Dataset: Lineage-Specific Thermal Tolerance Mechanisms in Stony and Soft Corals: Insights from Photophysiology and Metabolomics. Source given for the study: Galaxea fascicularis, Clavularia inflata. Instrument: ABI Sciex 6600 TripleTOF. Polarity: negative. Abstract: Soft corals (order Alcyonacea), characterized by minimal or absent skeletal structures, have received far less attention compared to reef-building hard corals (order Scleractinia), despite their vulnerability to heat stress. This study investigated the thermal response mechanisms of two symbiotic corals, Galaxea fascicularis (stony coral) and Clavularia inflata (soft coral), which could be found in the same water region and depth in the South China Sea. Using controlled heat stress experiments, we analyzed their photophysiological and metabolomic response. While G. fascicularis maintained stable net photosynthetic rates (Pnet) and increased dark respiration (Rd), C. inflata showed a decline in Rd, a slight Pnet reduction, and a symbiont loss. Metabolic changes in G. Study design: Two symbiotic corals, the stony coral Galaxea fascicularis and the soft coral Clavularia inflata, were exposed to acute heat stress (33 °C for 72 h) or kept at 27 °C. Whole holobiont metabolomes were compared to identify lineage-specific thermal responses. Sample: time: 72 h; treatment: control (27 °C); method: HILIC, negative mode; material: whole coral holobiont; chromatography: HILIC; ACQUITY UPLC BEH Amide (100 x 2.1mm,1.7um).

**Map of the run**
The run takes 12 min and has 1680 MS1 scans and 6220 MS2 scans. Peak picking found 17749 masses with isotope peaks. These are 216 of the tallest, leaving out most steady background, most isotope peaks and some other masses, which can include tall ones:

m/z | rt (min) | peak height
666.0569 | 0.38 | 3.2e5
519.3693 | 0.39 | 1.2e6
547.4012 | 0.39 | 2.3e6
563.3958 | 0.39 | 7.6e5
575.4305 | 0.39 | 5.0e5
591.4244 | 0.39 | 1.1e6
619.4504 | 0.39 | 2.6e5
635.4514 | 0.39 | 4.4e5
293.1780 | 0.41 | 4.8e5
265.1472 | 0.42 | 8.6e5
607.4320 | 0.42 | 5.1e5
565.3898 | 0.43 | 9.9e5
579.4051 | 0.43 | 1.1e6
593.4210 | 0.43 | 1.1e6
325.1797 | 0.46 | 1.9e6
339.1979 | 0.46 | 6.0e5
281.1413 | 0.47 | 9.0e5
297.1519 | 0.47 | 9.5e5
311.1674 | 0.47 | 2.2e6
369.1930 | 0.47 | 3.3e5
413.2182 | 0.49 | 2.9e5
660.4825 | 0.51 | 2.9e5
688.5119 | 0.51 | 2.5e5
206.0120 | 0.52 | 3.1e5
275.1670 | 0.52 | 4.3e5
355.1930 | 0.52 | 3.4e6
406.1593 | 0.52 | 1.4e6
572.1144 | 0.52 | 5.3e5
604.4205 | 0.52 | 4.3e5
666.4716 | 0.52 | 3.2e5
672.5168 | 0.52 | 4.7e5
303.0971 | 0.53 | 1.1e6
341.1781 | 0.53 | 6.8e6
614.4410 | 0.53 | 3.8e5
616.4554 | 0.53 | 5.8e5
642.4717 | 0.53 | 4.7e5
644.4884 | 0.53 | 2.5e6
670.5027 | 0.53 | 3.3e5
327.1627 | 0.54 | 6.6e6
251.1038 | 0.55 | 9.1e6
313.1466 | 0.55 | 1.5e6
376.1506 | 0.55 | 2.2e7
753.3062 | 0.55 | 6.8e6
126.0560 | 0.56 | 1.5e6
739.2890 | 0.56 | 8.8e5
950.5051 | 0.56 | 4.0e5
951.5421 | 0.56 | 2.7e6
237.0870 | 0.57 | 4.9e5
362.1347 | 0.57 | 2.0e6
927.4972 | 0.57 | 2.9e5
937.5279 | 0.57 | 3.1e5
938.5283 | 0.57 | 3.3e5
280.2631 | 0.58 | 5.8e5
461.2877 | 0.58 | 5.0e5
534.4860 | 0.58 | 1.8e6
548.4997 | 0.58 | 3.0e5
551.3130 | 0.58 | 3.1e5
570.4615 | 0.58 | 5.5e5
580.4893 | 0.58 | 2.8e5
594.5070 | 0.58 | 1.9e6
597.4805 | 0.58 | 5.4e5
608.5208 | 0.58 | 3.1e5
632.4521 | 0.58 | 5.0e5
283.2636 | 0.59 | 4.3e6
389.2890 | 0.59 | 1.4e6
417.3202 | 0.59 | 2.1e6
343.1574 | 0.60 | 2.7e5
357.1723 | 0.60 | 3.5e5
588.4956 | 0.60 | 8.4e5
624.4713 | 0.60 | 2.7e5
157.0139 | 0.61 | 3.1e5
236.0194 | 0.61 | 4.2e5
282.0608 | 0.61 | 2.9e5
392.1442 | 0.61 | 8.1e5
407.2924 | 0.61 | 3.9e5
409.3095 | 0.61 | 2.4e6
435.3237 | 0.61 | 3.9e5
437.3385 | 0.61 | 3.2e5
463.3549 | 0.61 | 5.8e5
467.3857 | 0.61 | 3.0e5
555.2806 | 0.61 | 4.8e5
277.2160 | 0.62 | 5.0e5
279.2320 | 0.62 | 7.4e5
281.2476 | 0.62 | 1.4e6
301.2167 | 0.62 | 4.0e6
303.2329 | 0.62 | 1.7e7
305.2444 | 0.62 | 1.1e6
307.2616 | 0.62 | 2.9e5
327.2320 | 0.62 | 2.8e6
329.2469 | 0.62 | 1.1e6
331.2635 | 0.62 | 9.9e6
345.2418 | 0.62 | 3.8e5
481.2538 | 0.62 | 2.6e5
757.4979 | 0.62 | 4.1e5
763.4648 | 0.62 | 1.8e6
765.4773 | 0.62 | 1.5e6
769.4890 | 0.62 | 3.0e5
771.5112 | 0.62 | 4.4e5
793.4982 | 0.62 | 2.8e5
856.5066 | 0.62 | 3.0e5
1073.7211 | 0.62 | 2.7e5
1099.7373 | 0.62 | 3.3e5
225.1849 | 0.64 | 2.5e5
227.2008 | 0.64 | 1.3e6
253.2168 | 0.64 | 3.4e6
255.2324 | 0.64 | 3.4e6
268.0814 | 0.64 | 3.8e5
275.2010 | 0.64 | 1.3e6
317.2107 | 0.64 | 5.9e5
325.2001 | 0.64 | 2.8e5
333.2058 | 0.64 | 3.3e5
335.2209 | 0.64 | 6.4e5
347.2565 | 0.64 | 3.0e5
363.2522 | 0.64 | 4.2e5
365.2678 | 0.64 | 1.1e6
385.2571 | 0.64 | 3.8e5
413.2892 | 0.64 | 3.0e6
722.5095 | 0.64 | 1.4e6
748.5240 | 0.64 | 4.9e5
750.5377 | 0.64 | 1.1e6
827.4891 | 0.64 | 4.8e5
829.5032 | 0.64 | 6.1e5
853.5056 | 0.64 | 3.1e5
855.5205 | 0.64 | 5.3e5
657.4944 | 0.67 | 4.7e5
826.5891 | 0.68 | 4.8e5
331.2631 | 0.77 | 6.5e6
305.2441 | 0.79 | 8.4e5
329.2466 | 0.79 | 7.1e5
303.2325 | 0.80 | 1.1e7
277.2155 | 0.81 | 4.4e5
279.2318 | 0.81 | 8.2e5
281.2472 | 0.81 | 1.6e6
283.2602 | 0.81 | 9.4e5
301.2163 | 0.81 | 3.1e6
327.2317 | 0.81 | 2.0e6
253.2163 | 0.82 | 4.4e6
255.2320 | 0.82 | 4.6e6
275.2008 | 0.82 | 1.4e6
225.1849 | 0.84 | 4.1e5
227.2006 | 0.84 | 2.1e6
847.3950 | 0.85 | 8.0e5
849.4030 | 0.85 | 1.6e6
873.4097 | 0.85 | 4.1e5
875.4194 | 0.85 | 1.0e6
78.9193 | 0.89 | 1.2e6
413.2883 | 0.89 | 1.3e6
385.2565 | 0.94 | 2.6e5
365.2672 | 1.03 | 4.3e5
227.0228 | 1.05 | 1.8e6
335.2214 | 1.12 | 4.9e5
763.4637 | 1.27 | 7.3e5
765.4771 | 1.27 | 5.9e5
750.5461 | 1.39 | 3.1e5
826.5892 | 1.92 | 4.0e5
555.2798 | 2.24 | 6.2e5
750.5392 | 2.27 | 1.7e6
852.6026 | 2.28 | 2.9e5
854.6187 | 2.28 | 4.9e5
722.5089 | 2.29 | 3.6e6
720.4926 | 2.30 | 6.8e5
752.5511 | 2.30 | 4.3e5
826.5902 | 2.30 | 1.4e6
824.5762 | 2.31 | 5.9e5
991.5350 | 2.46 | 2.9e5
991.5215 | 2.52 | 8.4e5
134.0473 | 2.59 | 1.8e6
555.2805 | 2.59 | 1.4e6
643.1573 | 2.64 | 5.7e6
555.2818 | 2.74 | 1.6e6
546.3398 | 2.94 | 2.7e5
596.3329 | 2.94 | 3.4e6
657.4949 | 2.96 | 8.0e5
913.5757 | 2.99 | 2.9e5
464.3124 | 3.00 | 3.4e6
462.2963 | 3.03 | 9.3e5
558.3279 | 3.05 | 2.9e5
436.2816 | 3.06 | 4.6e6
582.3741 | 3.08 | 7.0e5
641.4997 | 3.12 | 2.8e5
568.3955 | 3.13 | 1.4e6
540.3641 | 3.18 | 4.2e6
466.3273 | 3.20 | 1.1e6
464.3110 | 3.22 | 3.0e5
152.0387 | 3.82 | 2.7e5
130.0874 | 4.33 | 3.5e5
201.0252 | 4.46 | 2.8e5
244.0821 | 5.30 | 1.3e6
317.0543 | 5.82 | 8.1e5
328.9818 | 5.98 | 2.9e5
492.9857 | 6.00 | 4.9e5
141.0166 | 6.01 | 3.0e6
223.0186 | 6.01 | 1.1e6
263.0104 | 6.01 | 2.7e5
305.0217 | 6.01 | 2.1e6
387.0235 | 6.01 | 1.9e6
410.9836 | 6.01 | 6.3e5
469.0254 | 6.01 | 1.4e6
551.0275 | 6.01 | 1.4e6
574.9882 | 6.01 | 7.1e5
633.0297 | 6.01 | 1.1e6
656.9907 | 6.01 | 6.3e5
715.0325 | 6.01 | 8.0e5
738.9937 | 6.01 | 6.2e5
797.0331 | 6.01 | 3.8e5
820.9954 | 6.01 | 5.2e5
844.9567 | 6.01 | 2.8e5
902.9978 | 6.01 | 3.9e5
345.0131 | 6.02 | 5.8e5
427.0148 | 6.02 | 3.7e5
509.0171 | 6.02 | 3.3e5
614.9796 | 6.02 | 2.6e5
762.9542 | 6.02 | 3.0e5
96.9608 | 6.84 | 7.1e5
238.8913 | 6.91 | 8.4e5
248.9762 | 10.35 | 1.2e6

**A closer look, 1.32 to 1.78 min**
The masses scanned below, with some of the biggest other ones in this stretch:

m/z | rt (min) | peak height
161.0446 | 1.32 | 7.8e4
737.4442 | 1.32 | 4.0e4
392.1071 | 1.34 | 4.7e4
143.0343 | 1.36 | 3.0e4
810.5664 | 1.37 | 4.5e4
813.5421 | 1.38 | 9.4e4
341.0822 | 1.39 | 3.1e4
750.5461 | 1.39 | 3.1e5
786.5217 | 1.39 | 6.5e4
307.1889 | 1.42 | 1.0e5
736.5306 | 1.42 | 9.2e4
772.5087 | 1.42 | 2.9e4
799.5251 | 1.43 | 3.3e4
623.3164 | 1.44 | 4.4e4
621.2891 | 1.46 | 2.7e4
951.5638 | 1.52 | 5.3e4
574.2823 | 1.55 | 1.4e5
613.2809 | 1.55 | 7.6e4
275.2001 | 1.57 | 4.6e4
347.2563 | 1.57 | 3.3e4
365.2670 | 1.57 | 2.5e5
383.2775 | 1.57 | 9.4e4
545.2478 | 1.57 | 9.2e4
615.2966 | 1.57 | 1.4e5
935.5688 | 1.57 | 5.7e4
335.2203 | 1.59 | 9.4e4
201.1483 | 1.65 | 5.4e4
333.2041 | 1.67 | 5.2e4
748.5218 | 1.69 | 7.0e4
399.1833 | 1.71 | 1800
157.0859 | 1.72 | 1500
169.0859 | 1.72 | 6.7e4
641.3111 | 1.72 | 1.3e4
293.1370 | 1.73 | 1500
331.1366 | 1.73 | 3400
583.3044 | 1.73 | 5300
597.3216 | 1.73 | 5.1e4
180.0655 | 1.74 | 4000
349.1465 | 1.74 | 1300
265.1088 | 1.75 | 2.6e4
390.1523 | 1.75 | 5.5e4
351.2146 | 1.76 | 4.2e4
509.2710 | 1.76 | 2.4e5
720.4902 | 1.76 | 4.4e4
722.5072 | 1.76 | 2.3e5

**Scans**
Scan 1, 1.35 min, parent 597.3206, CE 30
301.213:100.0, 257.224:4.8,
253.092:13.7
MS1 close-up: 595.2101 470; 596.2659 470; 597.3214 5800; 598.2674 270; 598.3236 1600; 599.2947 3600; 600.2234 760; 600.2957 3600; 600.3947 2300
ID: Formula candidates: C31H49O11- 0.19.

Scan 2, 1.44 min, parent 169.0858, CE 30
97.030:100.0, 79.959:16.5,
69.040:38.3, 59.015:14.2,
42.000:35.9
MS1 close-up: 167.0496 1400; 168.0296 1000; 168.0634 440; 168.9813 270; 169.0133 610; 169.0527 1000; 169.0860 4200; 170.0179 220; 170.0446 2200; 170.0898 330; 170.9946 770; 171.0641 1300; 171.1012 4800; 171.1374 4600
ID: C9H13O3-; most likely C9H14O3 as [M-H]-. No structure assigned. A better scan would help confirm this. (p = 0.92).
Ranked candidates for C9H14O3 [M-H]-:
O=C(O)CCC1CCCCC1=O: 0.09
ethyl 2-oxocyclohexane-1-carboxylate, CCOC(=O)C1CCCCC1=O: 0.03
other: 0.88
Peaks:
97.030 C5H5O2- loss of C4H8O
59.015 C2H3O2- loss of C7H10O

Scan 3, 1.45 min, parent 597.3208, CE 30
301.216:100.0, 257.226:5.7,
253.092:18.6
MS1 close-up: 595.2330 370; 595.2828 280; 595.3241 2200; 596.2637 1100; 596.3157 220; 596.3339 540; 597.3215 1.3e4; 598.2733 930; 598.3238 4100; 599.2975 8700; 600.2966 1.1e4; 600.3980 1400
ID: Formula candidates: C26H49N2O13- 0.11.

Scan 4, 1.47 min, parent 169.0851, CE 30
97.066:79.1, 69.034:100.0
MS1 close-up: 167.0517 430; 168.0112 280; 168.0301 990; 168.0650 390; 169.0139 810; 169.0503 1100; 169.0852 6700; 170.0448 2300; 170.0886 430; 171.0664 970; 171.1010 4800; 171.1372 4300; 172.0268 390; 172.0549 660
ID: C9H13O3-; most likely C9H14O3 as [M-H]-. No structure assigned. A better scan would help confirm this. (p = 0.83).
Peaks:
97.066 C6H9O- loss of C3H4O2
69.034 C4H5O- loss of C5H8O2

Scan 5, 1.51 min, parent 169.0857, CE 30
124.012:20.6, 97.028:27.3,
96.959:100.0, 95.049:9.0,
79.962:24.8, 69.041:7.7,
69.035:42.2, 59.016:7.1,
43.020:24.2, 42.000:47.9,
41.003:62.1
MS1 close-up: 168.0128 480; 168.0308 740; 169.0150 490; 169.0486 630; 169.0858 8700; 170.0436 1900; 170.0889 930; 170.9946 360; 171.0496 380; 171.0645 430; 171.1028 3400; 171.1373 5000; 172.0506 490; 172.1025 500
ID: Ion formula C9H13O3-; adduct and structure open. A better scan would help confirm this. Some main peaks are unassigned, so the spectrum may be mixed.

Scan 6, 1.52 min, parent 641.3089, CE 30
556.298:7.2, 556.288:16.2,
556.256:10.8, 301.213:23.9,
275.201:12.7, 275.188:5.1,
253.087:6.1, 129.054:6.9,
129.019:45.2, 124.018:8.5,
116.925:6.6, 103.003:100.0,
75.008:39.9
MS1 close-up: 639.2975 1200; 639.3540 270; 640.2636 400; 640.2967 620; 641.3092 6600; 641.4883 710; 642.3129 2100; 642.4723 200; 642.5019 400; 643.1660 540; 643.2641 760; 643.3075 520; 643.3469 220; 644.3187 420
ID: Low-mass fragments fit 103.003 C3H3O4-, 75.008 C2H3O3-. Formula candidates: C39H45O8- 0.24.

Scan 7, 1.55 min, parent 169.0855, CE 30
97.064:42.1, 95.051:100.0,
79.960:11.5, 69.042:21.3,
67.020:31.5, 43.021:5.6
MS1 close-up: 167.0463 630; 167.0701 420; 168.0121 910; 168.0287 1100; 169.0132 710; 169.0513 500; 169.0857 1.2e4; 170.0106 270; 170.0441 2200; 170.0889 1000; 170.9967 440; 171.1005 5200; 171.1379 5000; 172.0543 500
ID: Ion formula C9H13O3-; adduct and structure open. (p = 0.93).
Peaks:
97.064 C6H9O- loss of C3H4O2
95.051 C6H7O- loss of C3H6O2
67.020 C4H3O- loss of C5H10O2
43.021 C2H3O- loss of C7H10O2

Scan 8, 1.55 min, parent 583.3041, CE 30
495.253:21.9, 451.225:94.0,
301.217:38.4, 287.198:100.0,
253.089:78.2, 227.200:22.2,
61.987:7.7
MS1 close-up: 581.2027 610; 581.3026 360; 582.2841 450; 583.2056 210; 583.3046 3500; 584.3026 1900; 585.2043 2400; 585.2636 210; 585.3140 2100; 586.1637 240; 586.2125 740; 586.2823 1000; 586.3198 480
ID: Formula candidates: C37H43O6- 0.62. Assuming C37H43O6-: assigned ions: 495.253 C33H35O4-, 451.225 C31H31O3-, 301.217 C20H29O2-, 287.198 C19H27O2-, 253.089 C16H13O3-, 227.200 C14H27O2-.

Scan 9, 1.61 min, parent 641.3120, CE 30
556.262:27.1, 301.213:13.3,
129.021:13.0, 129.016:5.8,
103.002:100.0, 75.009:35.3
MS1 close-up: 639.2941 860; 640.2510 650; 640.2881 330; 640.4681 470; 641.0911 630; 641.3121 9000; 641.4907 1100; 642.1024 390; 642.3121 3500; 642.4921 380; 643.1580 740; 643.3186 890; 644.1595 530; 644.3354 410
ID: Low-mass fragments fit 103.002 C3H3O4-, 75.009 C2H3O3-.

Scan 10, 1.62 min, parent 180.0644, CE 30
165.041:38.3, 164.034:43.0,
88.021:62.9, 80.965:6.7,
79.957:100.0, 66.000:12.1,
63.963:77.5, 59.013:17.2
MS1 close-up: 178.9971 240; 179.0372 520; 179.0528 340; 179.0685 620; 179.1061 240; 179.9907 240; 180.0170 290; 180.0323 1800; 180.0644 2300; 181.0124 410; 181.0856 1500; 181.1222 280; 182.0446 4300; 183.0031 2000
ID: Ion formula probably C9H10NO3-. A better scan would help confirm this. Some main peaks are unassigned, so the spectrum may be mixed. The spectrum may be mixed.

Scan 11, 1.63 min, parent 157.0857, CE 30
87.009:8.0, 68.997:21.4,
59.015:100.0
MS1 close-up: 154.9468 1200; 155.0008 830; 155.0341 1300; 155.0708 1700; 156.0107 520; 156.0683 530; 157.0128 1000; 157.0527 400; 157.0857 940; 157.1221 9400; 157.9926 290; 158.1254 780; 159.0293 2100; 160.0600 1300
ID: C8H13O3-; most likely C8H14O3 as [M-H]-. No structure assigned. (p = 0.82) The spectrum may be mixed.
Peaks:
87.009 C3H3O3- loss of C5H10
68.997 C3HO2- loss of C5H12O
59.015 C2H3O2- loss of C6H10O

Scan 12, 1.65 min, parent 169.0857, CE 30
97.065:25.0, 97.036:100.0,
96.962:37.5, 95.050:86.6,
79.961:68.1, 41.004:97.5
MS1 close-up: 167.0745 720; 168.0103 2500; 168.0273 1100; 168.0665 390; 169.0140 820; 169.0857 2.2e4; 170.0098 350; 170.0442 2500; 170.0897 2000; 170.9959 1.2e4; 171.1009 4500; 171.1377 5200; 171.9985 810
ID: Ion formula probably C9H13O3-. (p = 0.52).
Peaks:
97.065 C6H9O- loss of C3H4O2
95.050 C6H7O- loss of C3H6O2
41.004 C2HO- loss of C7H12O2

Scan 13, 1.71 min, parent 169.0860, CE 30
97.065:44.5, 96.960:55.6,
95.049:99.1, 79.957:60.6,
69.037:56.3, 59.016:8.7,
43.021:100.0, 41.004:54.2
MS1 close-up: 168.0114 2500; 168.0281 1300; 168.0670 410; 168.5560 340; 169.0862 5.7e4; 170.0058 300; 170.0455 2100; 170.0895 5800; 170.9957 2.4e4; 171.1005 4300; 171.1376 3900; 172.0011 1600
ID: Ion formula C9H13O3-; adduct and structure open. (p = 1.00).
Peaks:
97.065 C6H9O- loss of C3H4O2
95.049 C6H7O- loss of C3H6O2
43.021 C2H3O- loss of C7H10O2
41.004 C2HO- loss of C7H12O2

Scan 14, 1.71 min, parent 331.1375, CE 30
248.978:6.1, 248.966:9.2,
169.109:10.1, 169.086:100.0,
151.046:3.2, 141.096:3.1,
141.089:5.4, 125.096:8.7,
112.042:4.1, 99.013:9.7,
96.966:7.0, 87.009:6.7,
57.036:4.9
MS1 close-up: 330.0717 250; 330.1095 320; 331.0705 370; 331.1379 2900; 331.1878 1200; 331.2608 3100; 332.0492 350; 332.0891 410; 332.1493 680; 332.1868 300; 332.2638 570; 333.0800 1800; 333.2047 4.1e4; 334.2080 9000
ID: C15H23O8-; most likely C15H24O8 as [M-H]-. No structure assigned. (p = 0.81) The spectrum may be mixed.
Peaks:
169.086 C9H13O3- loss of C6H10O5
125.096 C8H13O-
87.009 C3H3O3-
57.036 C3H5O-

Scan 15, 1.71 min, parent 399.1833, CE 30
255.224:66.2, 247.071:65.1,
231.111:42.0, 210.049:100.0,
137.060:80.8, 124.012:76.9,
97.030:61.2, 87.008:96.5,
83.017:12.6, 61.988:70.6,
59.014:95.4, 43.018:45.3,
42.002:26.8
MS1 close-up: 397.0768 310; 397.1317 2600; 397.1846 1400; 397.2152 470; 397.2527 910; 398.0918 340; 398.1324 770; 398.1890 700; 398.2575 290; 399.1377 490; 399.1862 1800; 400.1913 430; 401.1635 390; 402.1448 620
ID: Low-mass fragments fit 87.008 C3H3O3-, 59.014 C2H3O2-, 43.018 C2H3O-.

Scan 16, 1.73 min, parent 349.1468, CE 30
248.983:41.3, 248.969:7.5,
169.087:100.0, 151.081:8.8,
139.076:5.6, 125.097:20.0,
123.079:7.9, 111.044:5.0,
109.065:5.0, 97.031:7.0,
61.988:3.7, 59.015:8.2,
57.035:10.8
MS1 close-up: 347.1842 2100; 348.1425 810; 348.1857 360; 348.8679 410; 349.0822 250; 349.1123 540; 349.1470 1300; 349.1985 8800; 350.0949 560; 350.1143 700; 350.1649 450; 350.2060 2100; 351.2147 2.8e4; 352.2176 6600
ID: Ion formula probably C15H25O9-. This ion alone may not settle the call. (p = 0.60) The spectrum may be mixed.
Peaks:
169.087 C9H13O3- loss of C6H12O6
139.076 C8H11O2-
125.097 C8H13O-
111.044 C6H7O2-
109.065 C7H9O-
97.031 C5H5O2-
59.015 C2H3O2-
57.035 C3H5O-

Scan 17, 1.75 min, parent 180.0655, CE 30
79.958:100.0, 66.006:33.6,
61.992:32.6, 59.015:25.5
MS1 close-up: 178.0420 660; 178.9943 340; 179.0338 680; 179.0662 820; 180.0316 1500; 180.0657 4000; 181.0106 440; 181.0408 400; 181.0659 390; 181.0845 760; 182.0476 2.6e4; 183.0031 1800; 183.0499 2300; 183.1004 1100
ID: Ion formula probably C9H10NO3-. A better scan would help confirm this. Some main peaks are unassigned, so the spectrum may be mixed.

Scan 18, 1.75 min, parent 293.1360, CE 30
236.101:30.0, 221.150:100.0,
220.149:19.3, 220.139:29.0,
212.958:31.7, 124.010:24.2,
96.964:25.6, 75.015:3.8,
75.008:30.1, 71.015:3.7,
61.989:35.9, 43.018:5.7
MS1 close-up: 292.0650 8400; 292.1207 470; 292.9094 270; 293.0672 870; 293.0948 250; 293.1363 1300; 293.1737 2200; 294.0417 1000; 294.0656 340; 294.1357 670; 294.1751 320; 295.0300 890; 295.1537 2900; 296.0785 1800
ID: Low-mass fragments fit 75.008 C2H3O3-, 43.018 C2H3O-. The spectrum may be mixed.

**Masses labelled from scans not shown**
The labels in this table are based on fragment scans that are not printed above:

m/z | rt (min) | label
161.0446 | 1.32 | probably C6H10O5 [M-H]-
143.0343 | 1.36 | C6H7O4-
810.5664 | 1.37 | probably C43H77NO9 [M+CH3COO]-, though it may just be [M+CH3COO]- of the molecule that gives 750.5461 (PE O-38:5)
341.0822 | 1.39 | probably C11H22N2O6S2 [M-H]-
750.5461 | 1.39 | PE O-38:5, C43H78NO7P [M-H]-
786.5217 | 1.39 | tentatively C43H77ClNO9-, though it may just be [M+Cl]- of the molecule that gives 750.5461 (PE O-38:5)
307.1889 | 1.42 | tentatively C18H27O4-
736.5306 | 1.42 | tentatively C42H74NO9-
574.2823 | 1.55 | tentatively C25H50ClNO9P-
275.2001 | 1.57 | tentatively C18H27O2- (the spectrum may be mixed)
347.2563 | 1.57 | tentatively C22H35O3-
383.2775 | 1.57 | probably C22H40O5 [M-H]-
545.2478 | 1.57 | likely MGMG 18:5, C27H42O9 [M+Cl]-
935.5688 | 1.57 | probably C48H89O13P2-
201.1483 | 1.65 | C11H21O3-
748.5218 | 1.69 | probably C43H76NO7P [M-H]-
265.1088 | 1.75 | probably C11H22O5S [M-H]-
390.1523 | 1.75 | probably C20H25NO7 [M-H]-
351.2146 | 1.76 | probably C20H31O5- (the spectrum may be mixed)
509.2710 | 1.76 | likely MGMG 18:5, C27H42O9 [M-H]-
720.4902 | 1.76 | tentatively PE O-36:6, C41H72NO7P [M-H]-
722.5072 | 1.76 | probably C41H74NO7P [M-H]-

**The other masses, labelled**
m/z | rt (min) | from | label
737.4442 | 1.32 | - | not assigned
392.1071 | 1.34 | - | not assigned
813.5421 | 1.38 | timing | probably [M+NO3]- of the molecule that gives 750.5461 (PE O-38:5)
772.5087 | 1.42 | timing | probably [M+Cl]- of the molecule that gives 736.5306 (tentatively C42H75NO9)
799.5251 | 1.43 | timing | probably [M+NO3]- of the molecule that gives 736.5306 (tentatively C42H75NO9)
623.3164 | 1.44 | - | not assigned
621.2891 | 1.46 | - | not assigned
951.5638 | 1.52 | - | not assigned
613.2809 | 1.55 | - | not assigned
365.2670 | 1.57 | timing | probably [M-H-H2O]- of the molecule that gives 383.2775 (C22H40O5)
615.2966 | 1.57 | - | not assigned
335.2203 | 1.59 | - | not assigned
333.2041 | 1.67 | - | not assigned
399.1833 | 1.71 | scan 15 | not assigned
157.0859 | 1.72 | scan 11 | probably C8H14O3 [M-H]- (the spectrum may be mixed)
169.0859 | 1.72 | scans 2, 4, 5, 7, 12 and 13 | probably C9H14O3 [M-H]-
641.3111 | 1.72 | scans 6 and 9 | not assigned
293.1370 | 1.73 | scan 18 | not assigned
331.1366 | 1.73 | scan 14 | probably C15H24O8 [M-H]- (the spectrum may be mixed)
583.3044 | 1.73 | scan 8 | not assigned
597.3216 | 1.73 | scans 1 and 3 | not assigned
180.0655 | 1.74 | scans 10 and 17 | tentatively C9H10NO3- (the spectrum may be mixed)
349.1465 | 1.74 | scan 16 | tentatively C15H25O9- (the spectrum may be mixed)

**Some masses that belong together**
- At 1.39 min, 2 masses probably come from one molecule, PE O-38:5 (C43H78NO7P): 750.5461 [M-H]- and 813.5421 [M+NO3]-.
- At 1.42 min, 3 masses probably come from one molecule, C42H75NO9: 736.5306 [M-H]-, 772.5087 [M+Cl]- and 799.5251 [M+NO3]-.
- At 1.57 min, 2 masses probably come from one molecule, C22H40O5: 383.2775 [M-H]- and 365.2670 [M-H-H2O]-.